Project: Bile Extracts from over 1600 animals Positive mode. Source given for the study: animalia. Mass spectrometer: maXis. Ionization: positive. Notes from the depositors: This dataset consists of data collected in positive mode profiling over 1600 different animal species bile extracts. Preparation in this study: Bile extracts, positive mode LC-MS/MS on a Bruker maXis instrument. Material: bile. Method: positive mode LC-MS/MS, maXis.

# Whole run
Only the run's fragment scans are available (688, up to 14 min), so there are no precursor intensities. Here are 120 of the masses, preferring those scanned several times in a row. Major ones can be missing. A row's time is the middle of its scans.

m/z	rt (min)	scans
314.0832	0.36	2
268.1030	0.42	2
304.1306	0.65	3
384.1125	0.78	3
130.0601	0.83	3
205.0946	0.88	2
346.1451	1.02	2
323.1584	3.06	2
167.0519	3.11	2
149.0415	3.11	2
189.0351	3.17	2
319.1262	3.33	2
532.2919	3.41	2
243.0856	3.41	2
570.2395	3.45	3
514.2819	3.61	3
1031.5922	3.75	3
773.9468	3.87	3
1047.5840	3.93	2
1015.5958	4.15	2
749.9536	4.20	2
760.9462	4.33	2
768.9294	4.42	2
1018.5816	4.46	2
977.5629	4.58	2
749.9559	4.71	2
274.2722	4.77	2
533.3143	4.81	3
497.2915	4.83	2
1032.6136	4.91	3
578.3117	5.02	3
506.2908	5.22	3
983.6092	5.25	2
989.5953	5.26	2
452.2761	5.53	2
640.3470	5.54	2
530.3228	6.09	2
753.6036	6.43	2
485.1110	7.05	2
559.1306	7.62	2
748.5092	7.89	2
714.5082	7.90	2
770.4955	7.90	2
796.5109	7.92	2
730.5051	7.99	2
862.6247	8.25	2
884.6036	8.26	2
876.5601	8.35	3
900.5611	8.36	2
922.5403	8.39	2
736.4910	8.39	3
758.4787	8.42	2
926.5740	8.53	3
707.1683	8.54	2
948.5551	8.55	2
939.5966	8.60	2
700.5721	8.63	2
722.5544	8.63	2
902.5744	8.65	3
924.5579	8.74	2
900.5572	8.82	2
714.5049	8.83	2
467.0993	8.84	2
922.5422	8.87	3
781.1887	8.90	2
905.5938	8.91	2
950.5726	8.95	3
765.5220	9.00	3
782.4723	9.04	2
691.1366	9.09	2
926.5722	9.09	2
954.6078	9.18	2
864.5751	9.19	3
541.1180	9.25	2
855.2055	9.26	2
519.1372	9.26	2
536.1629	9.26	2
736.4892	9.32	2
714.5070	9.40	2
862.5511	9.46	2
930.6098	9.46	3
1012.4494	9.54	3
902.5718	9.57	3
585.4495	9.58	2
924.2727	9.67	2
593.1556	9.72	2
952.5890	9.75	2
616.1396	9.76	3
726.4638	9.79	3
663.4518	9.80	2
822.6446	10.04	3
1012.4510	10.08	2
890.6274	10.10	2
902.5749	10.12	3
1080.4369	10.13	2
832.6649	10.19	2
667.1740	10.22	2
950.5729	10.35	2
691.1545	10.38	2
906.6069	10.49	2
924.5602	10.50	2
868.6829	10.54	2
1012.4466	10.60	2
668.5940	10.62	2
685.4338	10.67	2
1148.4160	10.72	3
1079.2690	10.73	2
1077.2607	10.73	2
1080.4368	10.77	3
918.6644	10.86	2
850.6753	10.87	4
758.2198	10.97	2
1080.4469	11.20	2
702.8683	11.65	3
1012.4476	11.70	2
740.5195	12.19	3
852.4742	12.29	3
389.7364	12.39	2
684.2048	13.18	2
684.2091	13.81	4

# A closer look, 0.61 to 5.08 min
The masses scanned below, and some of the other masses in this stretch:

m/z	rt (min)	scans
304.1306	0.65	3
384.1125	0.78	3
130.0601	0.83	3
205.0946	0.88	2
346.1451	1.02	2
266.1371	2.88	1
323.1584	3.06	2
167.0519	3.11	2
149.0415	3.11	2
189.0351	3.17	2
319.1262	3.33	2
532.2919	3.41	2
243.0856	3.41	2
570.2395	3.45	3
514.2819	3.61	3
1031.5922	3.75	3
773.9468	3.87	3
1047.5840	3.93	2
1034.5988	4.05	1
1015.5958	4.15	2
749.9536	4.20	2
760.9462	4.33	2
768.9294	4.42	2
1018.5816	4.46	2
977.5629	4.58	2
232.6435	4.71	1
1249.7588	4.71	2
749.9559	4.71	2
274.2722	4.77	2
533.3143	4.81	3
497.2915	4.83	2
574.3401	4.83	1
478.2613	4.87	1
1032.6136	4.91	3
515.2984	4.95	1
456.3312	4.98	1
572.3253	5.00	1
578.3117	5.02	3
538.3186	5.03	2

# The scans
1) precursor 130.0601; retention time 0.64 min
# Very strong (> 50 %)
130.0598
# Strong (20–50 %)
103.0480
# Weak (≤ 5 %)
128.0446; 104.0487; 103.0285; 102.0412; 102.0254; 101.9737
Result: Formula candidates: C4H8N3O2+, score 0.19. Mass differences fit HCN to 103.0480. Low-mass fragments fit 103.0480 C3H7N2O2+.

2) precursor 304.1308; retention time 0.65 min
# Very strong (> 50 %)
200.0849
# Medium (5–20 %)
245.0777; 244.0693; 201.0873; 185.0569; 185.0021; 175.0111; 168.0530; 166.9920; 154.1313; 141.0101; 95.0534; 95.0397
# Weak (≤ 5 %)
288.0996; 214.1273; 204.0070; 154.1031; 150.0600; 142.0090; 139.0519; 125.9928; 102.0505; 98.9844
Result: Ion formula probably C15H18N3O4+. A better scan would help confirm this.

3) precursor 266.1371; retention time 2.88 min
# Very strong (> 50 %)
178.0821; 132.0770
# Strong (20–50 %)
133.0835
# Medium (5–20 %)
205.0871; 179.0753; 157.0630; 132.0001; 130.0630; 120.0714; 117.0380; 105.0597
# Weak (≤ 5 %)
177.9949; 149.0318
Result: Composition C14H20NO4+; not identified further. A better scan would help confirm this.
Peak formulas, by exact mass: 157.0630: C11H9O+; 130.0630: C9H8N+ (C5H12O4 lost)

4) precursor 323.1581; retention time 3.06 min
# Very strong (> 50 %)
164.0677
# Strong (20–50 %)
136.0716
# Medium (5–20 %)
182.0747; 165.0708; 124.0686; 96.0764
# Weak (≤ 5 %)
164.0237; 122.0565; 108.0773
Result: Composition C16H23N2O5+; not identified further.
Peak formulas, by exact mass: 164.0677: C9H10NO2+ (C7H13NO3 lost)

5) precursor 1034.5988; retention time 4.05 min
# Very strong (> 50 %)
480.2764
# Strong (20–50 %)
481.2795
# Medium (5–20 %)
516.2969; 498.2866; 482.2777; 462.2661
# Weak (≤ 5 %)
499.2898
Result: Likely formula C23H44N2O8S ([2M+NH4]+, ion C46H92N5O16S2+). This ion alone may not settle the call.

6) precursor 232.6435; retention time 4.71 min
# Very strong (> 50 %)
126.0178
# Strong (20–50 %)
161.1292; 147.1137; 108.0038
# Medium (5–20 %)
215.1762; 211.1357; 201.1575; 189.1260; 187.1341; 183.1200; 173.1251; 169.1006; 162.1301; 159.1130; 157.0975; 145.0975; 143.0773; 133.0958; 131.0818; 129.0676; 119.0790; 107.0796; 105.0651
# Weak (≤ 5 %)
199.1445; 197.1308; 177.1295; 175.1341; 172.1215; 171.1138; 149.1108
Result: No annotation.

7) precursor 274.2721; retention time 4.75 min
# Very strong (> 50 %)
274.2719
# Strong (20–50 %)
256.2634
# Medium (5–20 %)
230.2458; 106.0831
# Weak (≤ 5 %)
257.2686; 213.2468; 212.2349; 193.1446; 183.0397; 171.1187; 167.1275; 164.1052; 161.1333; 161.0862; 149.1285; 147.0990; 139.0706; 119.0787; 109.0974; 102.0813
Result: Ion formula probably C16H36NO2+.
Peak formulas, by exact mass: 274.2719: precursor; 256.2634: C16H34NO+ (H2O lost); 230.2458: C14H32NO+ (C2H4O lost); 212.2349: C14H30N+ (C2H6O2 lost)

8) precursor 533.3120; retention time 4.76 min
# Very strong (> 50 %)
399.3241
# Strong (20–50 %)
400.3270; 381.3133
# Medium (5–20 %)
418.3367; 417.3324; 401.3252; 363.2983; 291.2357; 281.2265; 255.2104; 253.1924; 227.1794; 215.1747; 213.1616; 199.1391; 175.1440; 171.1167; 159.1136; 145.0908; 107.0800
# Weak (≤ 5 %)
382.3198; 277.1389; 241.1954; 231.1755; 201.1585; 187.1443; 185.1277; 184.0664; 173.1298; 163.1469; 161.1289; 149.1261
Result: Likely formula C27H48O8S ([M+H]+, ion C27H49O8S+). Likely class: Steroids and steroid derivatives.
Structure candidates for C27H48O8S [M+H]+, most likely first: 25% 5b-Cyprinol sulfate, CC(CCCC(CO)COS(=O)(=O)O)C1CCC2C3C(O)CC4CC(O)CCC4(C)C3CC(O)C12C; 9% CC(CCCC(CO)CO)C1CCC2C3C(O)CC4CC(OS(=O)(=O)O)CCC4(C)C3CC(O)C12C; 3% CC(CO)C(CCC(C)C1CCC2C3C(O)CC4CC(O)CCC4(C)C3CC(O)C12C)OS(=O)(=O)O (in silico); 63% other
Peak formulas, by exact mass: 417.3324: C24H49O3S+ (C3O5 lost); 401.3252: C23H45O5+ (C4H4O3S lost); 399.3241: C24H47O2S+ (C3H2O6 lost); 381.3133: C24H45OS+ (C3H4O7 lost); 277.1389: C16H21O4+; 253.1924: C19H25+; 241.1954: C15H29S+; 231.1755: C13H27OS+; 213.1616: C16H21+; 187.1443: C14H19+; 173.1298: C13H17+; 163.1469: C12H19+; 159.1136: C12H15+

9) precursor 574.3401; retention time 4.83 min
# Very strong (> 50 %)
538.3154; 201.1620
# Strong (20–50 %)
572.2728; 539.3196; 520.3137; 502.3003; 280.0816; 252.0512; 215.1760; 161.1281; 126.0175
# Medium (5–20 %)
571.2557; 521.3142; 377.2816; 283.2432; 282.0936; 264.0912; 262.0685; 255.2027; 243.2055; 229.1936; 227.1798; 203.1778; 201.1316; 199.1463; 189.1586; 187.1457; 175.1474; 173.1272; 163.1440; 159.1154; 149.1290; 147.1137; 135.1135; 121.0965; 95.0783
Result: Likely CC(CCC(O)C(C)C(=O)NCCS(=O)(=O)O)C1CCC2C3C(O)CC4CC(O)CCC4(C)C3CC(O)C12C or a close isomer (C29H51NO8S, [M+H]+). Likely class: Steroids and steroid derivatives. A better scan would help confirm this.
Peak formulas, by exact mass: 538.3154: C29H48NO6S+ (2 H2O lost); 283.2432: C18H35S+; 252.0512: C8H14NO6S+; 227.1798: C14H27S+; 215.1760: C16H23+; 203.1778: C15H23+; 201.1620: C15H21+; 199.1463: C15H19+; 187.1457: C14H19+; 175.1474: C13H19+; 159.1154: C12H15+; 147.1137: C11H15+; 126.0175: C5H4NO3+

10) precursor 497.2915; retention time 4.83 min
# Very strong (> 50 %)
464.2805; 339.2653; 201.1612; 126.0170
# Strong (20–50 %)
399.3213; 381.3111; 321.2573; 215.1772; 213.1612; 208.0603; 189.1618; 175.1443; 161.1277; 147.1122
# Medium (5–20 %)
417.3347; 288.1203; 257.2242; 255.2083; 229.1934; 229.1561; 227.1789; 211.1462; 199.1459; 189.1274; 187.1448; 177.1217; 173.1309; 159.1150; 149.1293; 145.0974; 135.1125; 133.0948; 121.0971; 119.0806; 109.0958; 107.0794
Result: Likely formula C27H48O8S ([M+H-2H2O]+, ion C27H45O6S+). Likely class: Steroids and steroid derivatives. A better scan would help confirm this.
Peak formulas, by exact mass: 417.3347: C27H45O3+ (SO3 lost); 399.3213: C27H43O2+ (H2O4S lost); 381.3111: C24H45OS+ (C3O5 lost); 321.2573: C21H37S+ (C6H8O6 lost); 257.2242: C19H29+; 255.2083: C19H27+; 229.1934: C17H25+; 229.1561: C16H21O+; 215.1772: C16H23+; 213.1612: C16H21+; 211.1462: C16H19+; 201.1612: C15H21+; 199.1459: C15H19+; 189.1618: C14H21+; 187.1448: C14H19+; 173.1309: C13H17+; 159.1150: C12H15+; 149.1293: C11H17+

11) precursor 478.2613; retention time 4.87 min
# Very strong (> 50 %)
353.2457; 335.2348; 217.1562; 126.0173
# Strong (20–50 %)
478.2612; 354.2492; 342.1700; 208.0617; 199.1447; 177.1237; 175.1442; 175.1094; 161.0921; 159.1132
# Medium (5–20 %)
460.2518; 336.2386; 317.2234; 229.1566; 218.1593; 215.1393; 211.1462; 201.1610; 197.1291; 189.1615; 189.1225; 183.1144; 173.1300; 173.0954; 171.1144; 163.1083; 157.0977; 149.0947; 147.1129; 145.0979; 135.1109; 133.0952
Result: Level 3: related to the [M+H-2H2O]+ ion of Taurodeoxycholic acid, CC(CCC(=O)NCCS(=O)(=O)O)C1CCC2C3CCC4CC(O)CCC4(C)C3CC(O)C12C, with +O -H2 (+13.9793 Da). Ion formula C26H40NO5S+. The scaffold is a hypothesis.
Peak formulas, by exact mass: 478.2612: precursor; 229.1566: C16H21O+; 215.1393: C15H19O+; 211.1462: C16H19+; 208.0617: C7H14NO4S+; 201.1610: C15H21+; 199.1447: C15H19+; 189.1615: C14H21+; 177.1237: C12H17O+; 175.1094: C12H15O+; 173.1300: C13H17+; 173.0954: C12H13O+; 163.1083: C11H15O+; 149.0947: C10H13O+; 126.0173: C5H4NO3+

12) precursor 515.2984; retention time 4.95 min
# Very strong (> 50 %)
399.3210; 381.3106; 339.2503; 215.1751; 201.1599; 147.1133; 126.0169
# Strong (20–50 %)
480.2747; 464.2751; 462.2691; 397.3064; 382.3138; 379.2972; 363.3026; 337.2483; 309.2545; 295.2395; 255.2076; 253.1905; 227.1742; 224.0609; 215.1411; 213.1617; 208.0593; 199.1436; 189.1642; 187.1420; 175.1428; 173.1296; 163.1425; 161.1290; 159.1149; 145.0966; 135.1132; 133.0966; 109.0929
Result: Likely 5b-Cyprinol sulfate, CC(CCCC(CO)COS(=O)(=O)O)C1CCC2C3C(O)CC4CC(O)CCC4(C)C3CC(O)C12C or a close isomer (C27H48O8S, [M+H-H2O]+). A better scan would help confirm this.
Structure candidates for C27H48O8S [M+H-H2O]+, most likely first: 13% 5b-Cyprinol sulfate, CC(CCCC(CO)COS(=O)(=O)O)C1CCC2C3C(O)CC4CC(O)CCC4(C)C3CC(O)C12C; 3% CC(CCCC(CO)CO)C1CCC2C3C(O)CC4CC(OS(=O)(=O)O)CCC4(C)C3CC(O)C12C; 84% other
Peak formulas, by exact mass: 399.3210: C24H47O2S+ (C3O5 lost); 397.3064: C24H45O2S+ (C3H2O5 lost); 381.3106: C24H45OS+ (C3H2O6 lost); 379.2972: C24H43OS+ (C3H4O6 lost); 363.3026: C24H43S+ (C3H4O7 lost); 339.2503: C20H35O4+ (C7H12O3S lost); 337.2483: C24H33O+; 309.2545: C20H37S+; 295.2395: C19H35S+; 255.2076: C19H27+; 253.1905: C19H25+; 215.1751: C16H23+; 215.1411: C15H19O+; 213.1617: C16H21+; 201.1599: C15H21+; 189.1642: C11H25S+; 173.1296: C13H17+; 159.1149: C12H15+

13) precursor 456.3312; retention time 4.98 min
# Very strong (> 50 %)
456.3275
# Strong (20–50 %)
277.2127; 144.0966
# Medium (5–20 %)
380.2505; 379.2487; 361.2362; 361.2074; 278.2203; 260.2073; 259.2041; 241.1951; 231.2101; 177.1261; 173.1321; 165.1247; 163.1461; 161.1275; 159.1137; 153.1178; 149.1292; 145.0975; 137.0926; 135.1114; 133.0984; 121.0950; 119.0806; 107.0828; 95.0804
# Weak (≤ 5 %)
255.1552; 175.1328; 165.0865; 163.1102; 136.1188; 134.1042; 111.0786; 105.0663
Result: Ion formula probably C25H46NO6+.
Peak formulas, by exact mass: 456.3275: precursor; 361.2362: C22H33O4+; 277.2127: C18H29O2+ (C7H17NO4 lost); 255.1552: C14H23O4+; 241.1951: C18H25+; 231.2101: C17H27+; 177.1261: C12H17O+; 175.1328: C9H19O3+; 173.1321: C13H17+; 165.1247: C11H17O+; 163.1461: C12H19+; 163.1102: C11H15O+; 159.1137: C12H15+; 149.1292: C11H17+; 133.0984: C10H13+; 111.0786: C7H11O+; 107.0828: C8H11+

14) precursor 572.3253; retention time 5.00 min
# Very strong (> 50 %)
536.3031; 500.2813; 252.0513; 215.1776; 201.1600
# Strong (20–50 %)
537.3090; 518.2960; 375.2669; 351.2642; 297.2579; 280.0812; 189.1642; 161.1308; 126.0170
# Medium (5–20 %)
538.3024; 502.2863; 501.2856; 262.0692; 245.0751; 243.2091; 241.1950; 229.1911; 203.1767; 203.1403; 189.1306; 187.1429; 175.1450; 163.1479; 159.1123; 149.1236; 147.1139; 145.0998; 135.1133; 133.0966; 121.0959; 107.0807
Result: Likely formula C29H49NO8S ([M+H]+, ion C29H50NO8S+). A better scan would help confirm this.
Structure candidates, most likely first: 11% CCC(=O)OC1CCC2(C)C(C1)CC(O)C1C2CC(O)C2(C)C(C(C)CCC(=O)NCCS(=O)(=O)O)CCC12 as [M+H]+ (in silico); 5% CC(CCC(=O)NCCS(=O)(=O)O)C1CCC2C3C(O)CC4CC(OCC(O)CO)CCC4(C)C3CC(O)C12C as [M+H-H2O]+; 84% other
Peak formulas, by exact mass: 536.3031: C29H46NO6S+ (2 H2O lost); 500.2813: C29H42NO4S+; 351.2642: C22H39OS+; 252.0513: C8H14NO6S+; 229.1911: C17H25+; 215.1776: C16H23+; 203.1767: C15H23+; 203.1403: C14H19O+; 201.1600: C15H21+; 189.1642: C11H25S+; 189.1306: C10H21OS+; 175.1450: C13H19+; 163.1479: C12H19+; 161.1308: C12H17+; 147.1139: C11H15+; 145.0998: C11H13+; 126.0170: C5H4NO3+

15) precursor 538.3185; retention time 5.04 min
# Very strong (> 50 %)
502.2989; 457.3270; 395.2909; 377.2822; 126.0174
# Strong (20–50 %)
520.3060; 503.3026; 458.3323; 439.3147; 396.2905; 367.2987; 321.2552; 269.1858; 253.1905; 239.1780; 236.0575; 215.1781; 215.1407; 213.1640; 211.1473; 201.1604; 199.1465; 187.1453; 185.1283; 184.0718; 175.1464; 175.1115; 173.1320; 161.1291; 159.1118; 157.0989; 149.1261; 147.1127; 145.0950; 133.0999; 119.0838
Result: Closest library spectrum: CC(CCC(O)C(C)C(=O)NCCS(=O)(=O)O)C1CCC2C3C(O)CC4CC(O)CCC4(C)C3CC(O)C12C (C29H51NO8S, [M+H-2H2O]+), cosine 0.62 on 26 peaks; too weak to name it. Mass differences fit H2O to 520.3060.

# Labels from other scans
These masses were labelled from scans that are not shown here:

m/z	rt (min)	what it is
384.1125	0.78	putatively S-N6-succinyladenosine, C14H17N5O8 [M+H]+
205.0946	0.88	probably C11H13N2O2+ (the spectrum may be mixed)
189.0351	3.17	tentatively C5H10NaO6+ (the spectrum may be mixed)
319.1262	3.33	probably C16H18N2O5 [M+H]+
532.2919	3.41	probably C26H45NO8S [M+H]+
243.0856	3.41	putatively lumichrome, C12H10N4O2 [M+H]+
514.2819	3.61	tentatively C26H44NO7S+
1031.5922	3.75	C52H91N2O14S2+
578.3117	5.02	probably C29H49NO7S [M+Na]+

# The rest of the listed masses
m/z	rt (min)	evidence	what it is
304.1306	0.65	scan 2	tentatively C15H18N3O4+
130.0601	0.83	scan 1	unlabelled
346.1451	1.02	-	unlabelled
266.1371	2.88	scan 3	probably C14H20NO4+
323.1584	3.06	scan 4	C16H23N2O5+
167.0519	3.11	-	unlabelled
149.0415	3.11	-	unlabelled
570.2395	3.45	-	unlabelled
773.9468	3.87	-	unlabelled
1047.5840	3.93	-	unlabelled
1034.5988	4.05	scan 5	probably C23H44N2O8S [2M+NH4]+
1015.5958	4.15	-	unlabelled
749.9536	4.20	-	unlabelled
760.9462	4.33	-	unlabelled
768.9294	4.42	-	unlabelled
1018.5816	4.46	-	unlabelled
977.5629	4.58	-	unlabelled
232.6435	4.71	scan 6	unlabelled
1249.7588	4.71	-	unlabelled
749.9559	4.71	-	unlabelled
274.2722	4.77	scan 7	tentatively C16H36NO2+
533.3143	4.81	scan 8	probably C27H48O8S [M+H]+
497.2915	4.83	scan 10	probably C27H48O8S [M+H-2H2O]+
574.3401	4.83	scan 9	likely CC(CCC(O)C(C)C(=O)NCCS(=O)(=O)O)C1CCC2C3C(O)CC4CC(O)CCC4(C)C3CC(O)C12C or an isomer, C29H51NO8S [M+H]+
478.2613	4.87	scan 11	C26H40NO5S+
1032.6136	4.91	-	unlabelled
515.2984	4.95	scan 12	likely 5b-Cyprinol sulfate or an isomer, C27H48O8S [M+H-H2O]+
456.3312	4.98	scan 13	tentatively C25H46NO6+
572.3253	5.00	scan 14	probably C29H49NO8S [M+H]+
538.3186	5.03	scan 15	unlabelled